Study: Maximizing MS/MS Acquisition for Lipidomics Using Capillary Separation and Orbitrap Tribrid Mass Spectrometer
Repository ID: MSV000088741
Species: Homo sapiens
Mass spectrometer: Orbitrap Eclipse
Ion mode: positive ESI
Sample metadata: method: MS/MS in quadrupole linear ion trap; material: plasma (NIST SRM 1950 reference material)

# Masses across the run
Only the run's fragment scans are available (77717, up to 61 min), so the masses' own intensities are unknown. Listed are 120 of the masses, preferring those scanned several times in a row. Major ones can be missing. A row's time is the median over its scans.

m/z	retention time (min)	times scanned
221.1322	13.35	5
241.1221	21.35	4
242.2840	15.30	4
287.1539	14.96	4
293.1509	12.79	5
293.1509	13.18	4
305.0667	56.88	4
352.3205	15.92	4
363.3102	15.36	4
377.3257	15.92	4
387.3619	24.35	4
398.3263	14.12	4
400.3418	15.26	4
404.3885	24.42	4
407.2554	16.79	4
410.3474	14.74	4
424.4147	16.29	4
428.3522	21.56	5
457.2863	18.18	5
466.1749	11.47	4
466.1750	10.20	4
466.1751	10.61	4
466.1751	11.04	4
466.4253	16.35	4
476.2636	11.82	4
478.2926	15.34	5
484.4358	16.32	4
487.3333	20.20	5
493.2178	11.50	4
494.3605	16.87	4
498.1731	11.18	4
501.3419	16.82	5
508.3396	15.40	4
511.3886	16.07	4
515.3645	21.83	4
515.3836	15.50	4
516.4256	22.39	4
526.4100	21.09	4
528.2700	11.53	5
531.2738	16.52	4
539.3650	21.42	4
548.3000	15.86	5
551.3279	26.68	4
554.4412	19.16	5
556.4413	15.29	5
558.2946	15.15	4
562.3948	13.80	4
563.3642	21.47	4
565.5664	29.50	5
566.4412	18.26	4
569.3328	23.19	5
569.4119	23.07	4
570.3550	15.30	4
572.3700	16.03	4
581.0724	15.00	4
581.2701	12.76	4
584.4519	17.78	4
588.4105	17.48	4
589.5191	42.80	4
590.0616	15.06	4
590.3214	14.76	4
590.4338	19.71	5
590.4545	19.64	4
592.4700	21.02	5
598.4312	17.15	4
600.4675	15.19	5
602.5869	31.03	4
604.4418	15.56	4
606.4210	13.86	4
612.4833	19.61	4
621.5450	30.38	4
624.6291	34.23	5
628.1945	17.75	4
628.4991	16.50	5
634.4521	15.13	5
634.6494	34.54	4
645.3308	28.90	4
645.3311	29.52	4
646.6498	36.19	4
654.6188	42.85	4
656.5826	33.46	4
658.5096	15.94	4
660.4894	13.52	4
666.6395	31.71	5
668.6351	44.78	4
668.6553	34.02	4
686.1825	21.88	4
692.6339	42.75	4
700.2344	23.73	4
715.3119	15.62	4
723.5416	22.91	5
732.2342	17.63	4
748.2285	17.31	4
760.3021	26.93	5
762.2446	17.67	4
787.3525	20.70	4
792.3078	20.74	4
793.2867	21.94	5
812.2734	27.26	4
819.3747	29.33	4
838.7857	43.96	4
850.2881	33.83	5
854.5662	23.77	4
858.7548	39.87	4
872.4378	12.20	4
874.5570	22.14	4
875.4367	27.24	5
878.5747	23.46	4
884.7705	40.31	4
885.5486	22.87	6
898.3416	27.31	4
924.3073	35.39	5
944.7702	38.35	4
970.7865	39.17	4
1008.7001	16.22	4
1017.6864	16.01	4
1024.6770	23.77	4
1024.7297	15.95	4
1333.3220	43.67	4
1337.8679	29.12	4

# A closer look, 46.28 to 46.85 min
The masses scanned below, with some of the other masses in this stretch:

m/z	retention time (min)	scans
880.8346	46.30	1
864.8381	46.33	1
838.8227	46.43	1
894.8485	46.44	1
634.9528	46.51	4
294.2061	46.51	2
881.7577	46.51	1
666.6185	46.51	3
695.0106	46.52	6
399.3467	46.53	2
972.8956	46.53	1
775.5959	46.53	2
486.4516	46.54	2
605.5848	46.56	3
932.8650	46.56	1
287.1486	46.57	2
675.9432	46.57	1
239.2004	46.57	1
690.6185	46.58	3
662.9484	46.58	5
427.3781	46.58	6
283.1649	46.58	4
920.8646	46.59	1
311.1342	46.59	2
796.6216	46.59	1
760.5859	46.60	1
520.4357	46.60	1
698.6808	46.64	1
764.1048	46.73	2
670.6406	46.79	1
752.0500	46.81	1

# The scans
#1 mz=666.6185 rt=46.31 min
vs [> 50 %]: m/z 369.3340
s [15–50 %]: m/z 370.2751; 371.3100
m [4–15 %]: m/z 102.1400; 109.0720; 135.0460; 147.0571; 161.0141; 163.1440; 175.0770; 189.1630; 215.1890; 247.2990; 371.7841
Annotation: Composition C45H80NO2+; not identified further. A better scan would help confirm this. Much of the strong signal is not assigned to this ion.

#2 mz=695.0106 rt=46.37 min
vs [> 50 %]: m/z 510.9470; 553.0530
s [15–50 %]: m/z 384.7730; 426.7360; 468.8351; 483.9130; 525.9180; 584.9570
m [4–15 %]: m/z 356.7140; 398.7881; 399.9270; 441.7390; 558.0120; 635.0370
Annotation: Reads as inorganic or metal-containing ion. (p = 0.65)

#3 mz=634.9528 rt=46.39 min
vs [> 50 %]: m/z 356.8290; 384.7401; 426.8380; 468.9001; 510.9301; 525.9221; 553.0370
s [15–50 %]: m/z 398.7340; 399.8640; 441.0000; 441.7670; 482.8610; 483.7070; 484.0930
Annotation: Reads as inorganic or metal-containing ion. (p = 0.65)

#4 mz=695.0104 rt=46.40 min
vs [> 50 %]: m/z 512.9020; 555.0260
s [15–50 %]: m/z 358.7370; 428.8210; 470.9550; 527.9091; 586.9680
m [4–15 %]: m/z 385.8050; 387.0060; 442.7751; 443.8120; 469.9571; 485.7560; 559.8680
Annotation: Reads as inorganic or metal-containing ion. (p = 0.65)

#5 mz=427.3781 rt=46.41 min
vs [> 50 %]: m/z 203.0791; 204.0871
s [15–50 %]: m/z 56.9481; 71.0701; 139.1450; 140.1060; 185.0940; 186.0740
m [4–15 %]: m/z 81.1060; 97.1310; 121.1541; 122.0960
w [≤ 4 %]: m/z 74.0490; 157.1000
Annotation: Composition C26H51O4+; not identified further. A better scan would help confirm this. Much of the strong signal is not assigned to this ion.

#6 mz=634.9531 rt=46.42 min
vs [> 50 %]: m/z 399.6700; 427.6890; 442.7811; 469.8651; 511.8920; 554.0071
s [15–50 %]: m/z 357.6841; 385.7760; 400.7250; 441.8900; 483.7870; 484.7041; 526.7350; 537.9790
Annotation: Reads as inorganic or metal-containing ion. (p = 0.65)

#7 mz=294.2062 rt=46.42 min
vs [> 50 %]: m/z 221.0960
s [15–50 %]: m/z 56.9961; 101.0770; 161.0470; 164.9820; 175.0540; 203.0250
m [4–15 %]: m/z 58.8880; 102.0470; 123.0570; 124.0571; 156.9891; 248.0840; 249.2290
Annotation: Best ion formula, uncertain: C17H28NO3+. Much of the strong signal is not assigned to this ion.

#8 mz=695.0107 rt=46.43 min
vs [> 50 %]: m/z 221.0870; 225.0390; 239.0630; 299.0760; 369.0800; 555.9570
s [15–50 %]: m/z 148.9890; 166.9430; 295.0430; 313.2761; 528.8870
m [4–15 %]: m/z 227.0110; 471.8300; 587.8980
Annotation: Reads as inorganic or metal-containing ion. A better scan would help confirm this. (p = 0.77)

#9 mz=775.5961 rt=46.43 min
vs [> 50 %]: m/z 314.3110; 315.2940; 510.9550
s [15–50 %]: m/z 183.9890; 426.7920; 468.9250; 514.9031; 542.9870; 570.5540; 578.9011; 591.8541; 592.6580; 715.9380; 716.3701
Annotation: Best ion formula, uncertain: C42H84N2O8P+. Much of the strong signal is not assigned to this ion.

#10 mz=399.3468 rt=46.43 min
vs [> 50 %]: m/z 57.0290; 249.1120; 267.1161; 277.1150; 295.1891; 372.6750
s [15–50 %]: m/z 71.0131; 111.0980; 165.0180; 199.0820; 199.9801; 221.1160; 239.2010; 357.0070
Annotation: Best ion formula, uncertain: C24H47O4+. Much of the strong signal is not assigned to this ion.

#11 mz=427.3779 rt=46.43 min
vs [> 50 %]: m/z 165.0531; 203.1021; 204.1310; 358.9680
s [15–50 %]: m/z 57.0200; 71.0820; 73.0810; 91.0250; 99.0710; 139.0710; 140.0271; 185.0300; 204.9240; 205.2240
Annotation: Composition C26H51O4+; not identified further. A better scan would help confirm this. Much of the strong signal is not assigned to this ion.

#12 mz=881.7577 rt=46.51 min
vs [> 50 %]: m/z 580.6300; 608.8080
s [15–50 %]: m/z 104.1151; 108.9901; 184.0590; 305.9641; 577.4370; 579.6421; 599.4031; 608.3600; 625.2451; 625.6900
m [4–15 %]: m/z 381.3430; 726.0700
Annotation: Best ion formula, uncertain: C55H102NaO6+. This ion alone may not settle the call.

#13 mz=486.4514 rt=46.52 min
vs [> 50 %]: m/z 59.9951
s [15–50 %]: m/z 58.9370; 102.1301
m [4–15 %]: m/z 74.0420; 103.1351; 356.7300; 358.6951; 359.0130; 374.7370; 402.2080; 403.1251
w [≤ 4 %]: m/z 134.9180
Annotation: Best ion formula, uncertain: C29H60NO4+. Much of the strong signal is not assigned to this ion.

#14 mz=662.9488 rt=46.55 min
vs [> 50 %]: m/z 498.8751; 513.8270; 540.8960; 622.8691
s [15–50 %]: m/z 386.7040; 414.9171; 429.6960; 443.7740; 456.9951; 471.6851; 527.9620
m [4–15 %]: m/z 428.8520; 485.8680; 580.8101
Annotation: Reads as inorganic or metal-containing ion. (p = 0.65)

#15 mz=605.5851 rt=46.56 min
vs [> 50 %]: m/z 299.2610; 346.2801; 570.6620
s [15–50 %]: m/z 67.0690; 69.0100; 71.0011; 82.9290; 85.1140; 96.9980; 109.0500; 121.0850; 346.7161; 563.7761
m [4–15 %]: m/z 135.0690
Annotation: Unknown.

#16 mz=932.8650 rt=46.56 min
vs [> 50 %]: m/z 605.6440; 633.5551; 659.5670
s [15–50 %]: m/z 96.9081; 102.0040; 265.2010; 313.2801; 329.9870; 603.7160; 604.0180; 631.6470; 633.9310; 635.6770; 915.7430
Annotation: Best ion formula, uncertain: C59H114NO6+. Much of the strong signal is not assigned to this ion.

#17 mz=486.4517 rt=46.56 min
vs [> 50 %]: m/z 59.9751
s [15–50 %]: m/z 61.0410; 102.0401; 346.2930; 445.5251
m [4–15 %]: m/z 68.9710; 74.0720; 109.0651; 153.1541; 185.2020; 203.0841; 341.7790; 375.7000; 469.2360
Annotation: Best ion formula, uncertain: C29H60NO4+. Much of the strong signal is not assigned to this ion.

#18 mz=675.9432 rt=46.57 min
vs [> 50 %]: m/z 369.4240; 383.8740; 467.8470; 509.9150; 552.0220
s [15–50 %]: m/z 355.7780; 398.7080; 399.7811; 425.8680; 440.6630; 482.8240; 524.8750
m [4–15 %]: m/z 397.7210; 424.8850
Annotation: Reads as inorganic or metal-containing ion. (p = 0.65)

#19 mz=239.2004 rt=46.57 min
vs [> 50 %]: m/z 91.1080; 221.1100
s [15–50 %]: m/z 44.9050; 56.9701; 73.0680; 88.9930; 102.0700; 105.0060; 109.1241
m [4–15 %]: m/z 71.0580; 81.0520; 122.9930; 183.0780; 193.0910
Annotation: Best ion formula, uncertain: C15H27O2+. Much of the strong signal is not assigned to this ion.

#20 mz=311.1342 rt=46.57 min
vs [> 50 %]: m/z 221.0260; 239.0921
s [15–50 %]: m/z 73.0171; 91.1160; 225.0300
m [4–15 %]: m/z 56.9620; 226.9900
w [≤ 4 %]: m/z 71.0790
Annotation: Reads as siloxane background ion. A better scan would help confirm this. (p = 0.93)

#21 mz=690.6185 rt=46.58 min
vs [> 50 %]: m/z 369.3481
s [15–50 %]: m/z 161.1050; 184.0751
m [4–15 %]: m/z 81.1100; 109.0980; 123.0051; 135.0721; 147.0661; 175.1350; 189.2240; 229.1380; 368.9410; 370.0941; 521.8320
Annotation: cholesteryl ester; CE 20:4; C47H76O2; [M+NH4]+.

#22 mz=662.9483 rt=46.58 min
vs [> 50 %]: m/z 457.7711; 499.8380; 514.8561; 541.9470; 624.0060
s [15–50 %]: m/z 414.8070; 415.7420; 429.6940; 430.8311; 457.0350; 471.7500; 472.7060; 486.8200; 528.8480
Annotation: Reads as inorganic or metal-containing ion. (p = 0.65)

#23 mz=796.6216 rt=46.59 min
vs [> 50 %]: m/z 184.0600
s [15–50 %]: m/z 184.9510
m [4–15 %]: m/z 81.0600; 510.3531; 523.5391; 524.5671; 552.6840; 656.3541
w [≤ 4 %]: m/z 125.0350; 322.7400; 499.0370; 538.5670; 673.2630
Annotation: Likely the lipid PC 38:2 (C46H88NO8P, [M+H-H2O]+). (p = 0.71).
Peaks: m/z 510.3531 C25H53NO7P+ | m/z 184.0600 C8H10NO4+

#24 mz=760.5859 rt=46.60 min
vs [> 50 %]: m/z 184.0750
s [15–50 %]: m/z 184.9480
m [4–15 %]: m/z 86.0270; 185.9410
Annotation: Likely formula C42H82NO8P ([M+H]+, ion C42H83NO8P+). (p = 0.94). Likely class: Glycerophospholipids.
Peaks: m/z 184.9480 C2H2O8P+ | m/z 184.0750 C12H10NO+

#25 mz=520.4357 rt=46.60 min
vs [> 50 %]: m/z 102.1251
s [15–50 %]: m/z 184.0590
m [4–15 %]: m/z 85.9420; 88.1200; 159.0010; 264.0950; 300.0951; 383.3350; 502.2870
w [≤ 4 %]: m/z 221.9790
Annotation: Best ion formula, uncertain: C32H58NO4+. Much of the strong signal is not assigned to this ion.

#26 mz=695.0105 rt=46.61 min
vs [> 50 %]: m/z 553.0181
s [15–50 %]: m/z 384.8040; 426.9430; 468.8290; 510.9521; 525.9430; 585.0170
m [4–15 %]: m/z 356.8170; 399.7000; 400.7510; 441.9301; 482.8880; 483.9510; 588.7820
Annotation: Reads as inorganic or metal-containing ion. (p = 0.65)

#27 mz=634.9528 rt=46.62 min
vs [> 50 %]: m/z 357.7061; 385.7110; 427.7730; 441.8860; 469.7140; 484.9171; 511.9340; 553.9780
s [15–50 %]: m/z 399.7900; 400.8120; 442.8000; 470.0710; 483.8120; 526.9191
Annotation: Reads as inorganic or metal-containing ion. (p = 0.65)

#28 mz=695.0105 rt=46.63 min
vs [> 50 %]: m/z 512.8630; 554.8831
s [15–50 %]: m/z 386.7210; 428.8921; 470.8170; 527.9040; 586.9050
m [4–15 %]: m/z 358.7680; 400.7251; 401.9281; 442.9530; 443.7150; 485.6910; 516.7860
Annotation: Reads as inorganic or metal-containing ion. (p = 0.65)

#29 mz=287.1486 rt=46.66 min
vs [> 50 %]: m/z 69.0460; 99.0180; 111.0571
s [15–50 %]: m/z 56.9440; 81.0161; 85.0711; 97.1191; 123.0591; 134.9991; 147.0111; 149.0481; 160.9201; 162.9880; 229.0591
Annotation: Not annotated.

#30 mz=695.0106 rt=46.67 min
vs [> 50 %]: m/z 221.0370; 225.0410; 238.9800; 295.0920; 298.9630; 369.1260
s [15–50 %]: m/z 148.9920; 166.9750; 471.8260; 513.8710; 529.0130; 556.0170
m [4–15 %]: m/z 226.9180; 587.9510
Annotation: Reads as inorganic or metal-containing ion. A better scan would help confirm this. (p = 0.78)

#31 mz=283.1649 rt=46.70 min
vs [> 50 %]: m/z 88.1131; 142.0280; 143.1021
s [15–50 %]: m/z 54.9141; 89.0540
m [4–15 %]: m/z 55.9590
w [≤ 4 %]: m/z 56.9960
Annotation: Best ion formula, uncertain: C14H23N2O4+. A better scan would help confirm this.

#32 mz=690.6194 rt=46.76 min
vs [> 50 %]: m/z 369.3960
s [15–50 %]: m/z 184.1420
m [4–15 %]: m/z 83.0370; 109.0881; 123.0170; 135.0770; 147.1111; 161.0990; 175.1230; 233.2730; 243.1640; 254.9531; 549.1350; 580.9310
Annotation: Best ion formula, uncertain: C47H80NO2+. A better scan would help confirm this. (p = 0.72)

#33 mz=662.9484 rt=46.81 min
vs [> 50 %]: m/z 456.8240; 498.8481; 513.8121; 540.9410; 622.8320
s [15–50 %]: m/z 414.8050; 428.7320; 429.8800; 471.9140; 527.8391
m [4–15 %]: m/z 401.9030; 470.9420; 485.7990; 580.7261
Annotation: Reads as inorganic or metal-containing ion. (p = 0.65)

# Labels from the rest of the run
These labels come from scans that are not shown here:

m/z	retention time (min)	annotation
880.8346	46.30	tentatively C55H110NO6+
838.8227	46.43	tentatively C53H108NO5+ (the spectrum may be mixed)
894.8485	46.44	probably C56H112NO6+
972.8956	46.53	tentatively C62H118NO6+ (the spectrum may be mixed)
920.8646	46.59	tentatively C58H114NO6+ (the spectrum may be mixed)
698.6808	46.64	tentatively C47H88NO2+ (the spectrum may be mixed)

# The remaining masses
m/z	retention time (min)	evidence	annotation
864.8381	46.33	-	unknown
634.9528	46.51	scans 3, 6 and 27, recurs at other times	probably an inorganic or metal-containing ion (perhaps background, or a peak's tail)
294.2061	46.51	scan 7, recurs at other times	tentatively C17H28NO3+ (the spectrum may be mixed) (perhaps background, or a peak's tail)
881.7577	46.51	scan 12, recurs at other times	tentatively C55H102NaO6+ (perhaps background, or a peak's tail)
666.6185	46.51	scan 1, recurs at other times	probably C45H80NO2+ (the spectrum may be mixed) (perhaps background, or a peak's tail)
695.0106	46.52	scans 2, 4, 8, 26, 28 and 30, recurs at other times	probably an inorganic or metal-containing ion (perhaps background, or a peak's tail)
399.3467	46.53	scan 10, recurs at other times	tentatively C24H47O4+ (the spectrum may be mixed) (perhaps background, or a peak's tail)
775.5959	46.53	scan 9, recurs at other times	tentatively C42H84N2O8P+ (the spectrum may be mixed) (perhaps background, or a peak's tail)
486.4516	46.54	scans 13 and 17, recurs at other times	tentatively C29H60NO4+ (the spectrum may be mixed) (perhaps background, or a peak's tail)
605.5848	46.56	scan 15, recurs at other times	unknown (perhaps background, or a peak's tail)
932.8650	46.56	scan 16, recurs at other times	tentatively C59H114NO6+ (the spectrum may be mixed) (perhaps background, or a peak's tail)
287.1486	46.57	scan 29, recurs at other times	unknown (perhaps background, or a peak's tail)
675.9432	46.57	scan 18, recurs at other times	probably an inorganic or metal-containing ion (perhaps background, or a peak's tail)
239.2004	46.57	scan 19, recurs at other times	tentatively C15H27O2+ (the spectrum may be mixed) (perhaps background, or a peak's tail)
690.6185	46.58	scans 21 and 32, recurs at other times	CE 20:4, C47H76O2 [M+NH4]+ (perhaps background, or a peak's tail)
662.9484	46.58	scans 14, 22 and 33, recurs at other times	probably an inorganic or metal-containing ion (perhaps background, or a peak's tail)
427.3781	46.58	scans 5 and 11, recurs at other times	probably C26H51O4+ (the spectrum may be mixed) (perhaps background, or a peak's tail)
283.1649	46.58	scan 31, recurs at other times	tentatively C14H23N2O4+ (perhaps background, or a peak's tail)
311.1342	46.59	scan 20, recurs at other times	probably a siloxane background ion (perhaps background, or a peak's tail)
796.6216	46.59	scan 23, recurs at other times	likely PC 38:2, C46H88NO8P [M+H-H2O]+ (perhaps background, or a peak's tail)
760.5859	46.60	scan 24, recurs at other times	probably C42H82NO8P [M+H]+ (perhaps background, or a peak's tail)
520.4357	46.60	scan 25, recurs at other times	tentatively C32H58NO4+ (the spectrum may be mixed) (perhaps background, or a peak's tail)
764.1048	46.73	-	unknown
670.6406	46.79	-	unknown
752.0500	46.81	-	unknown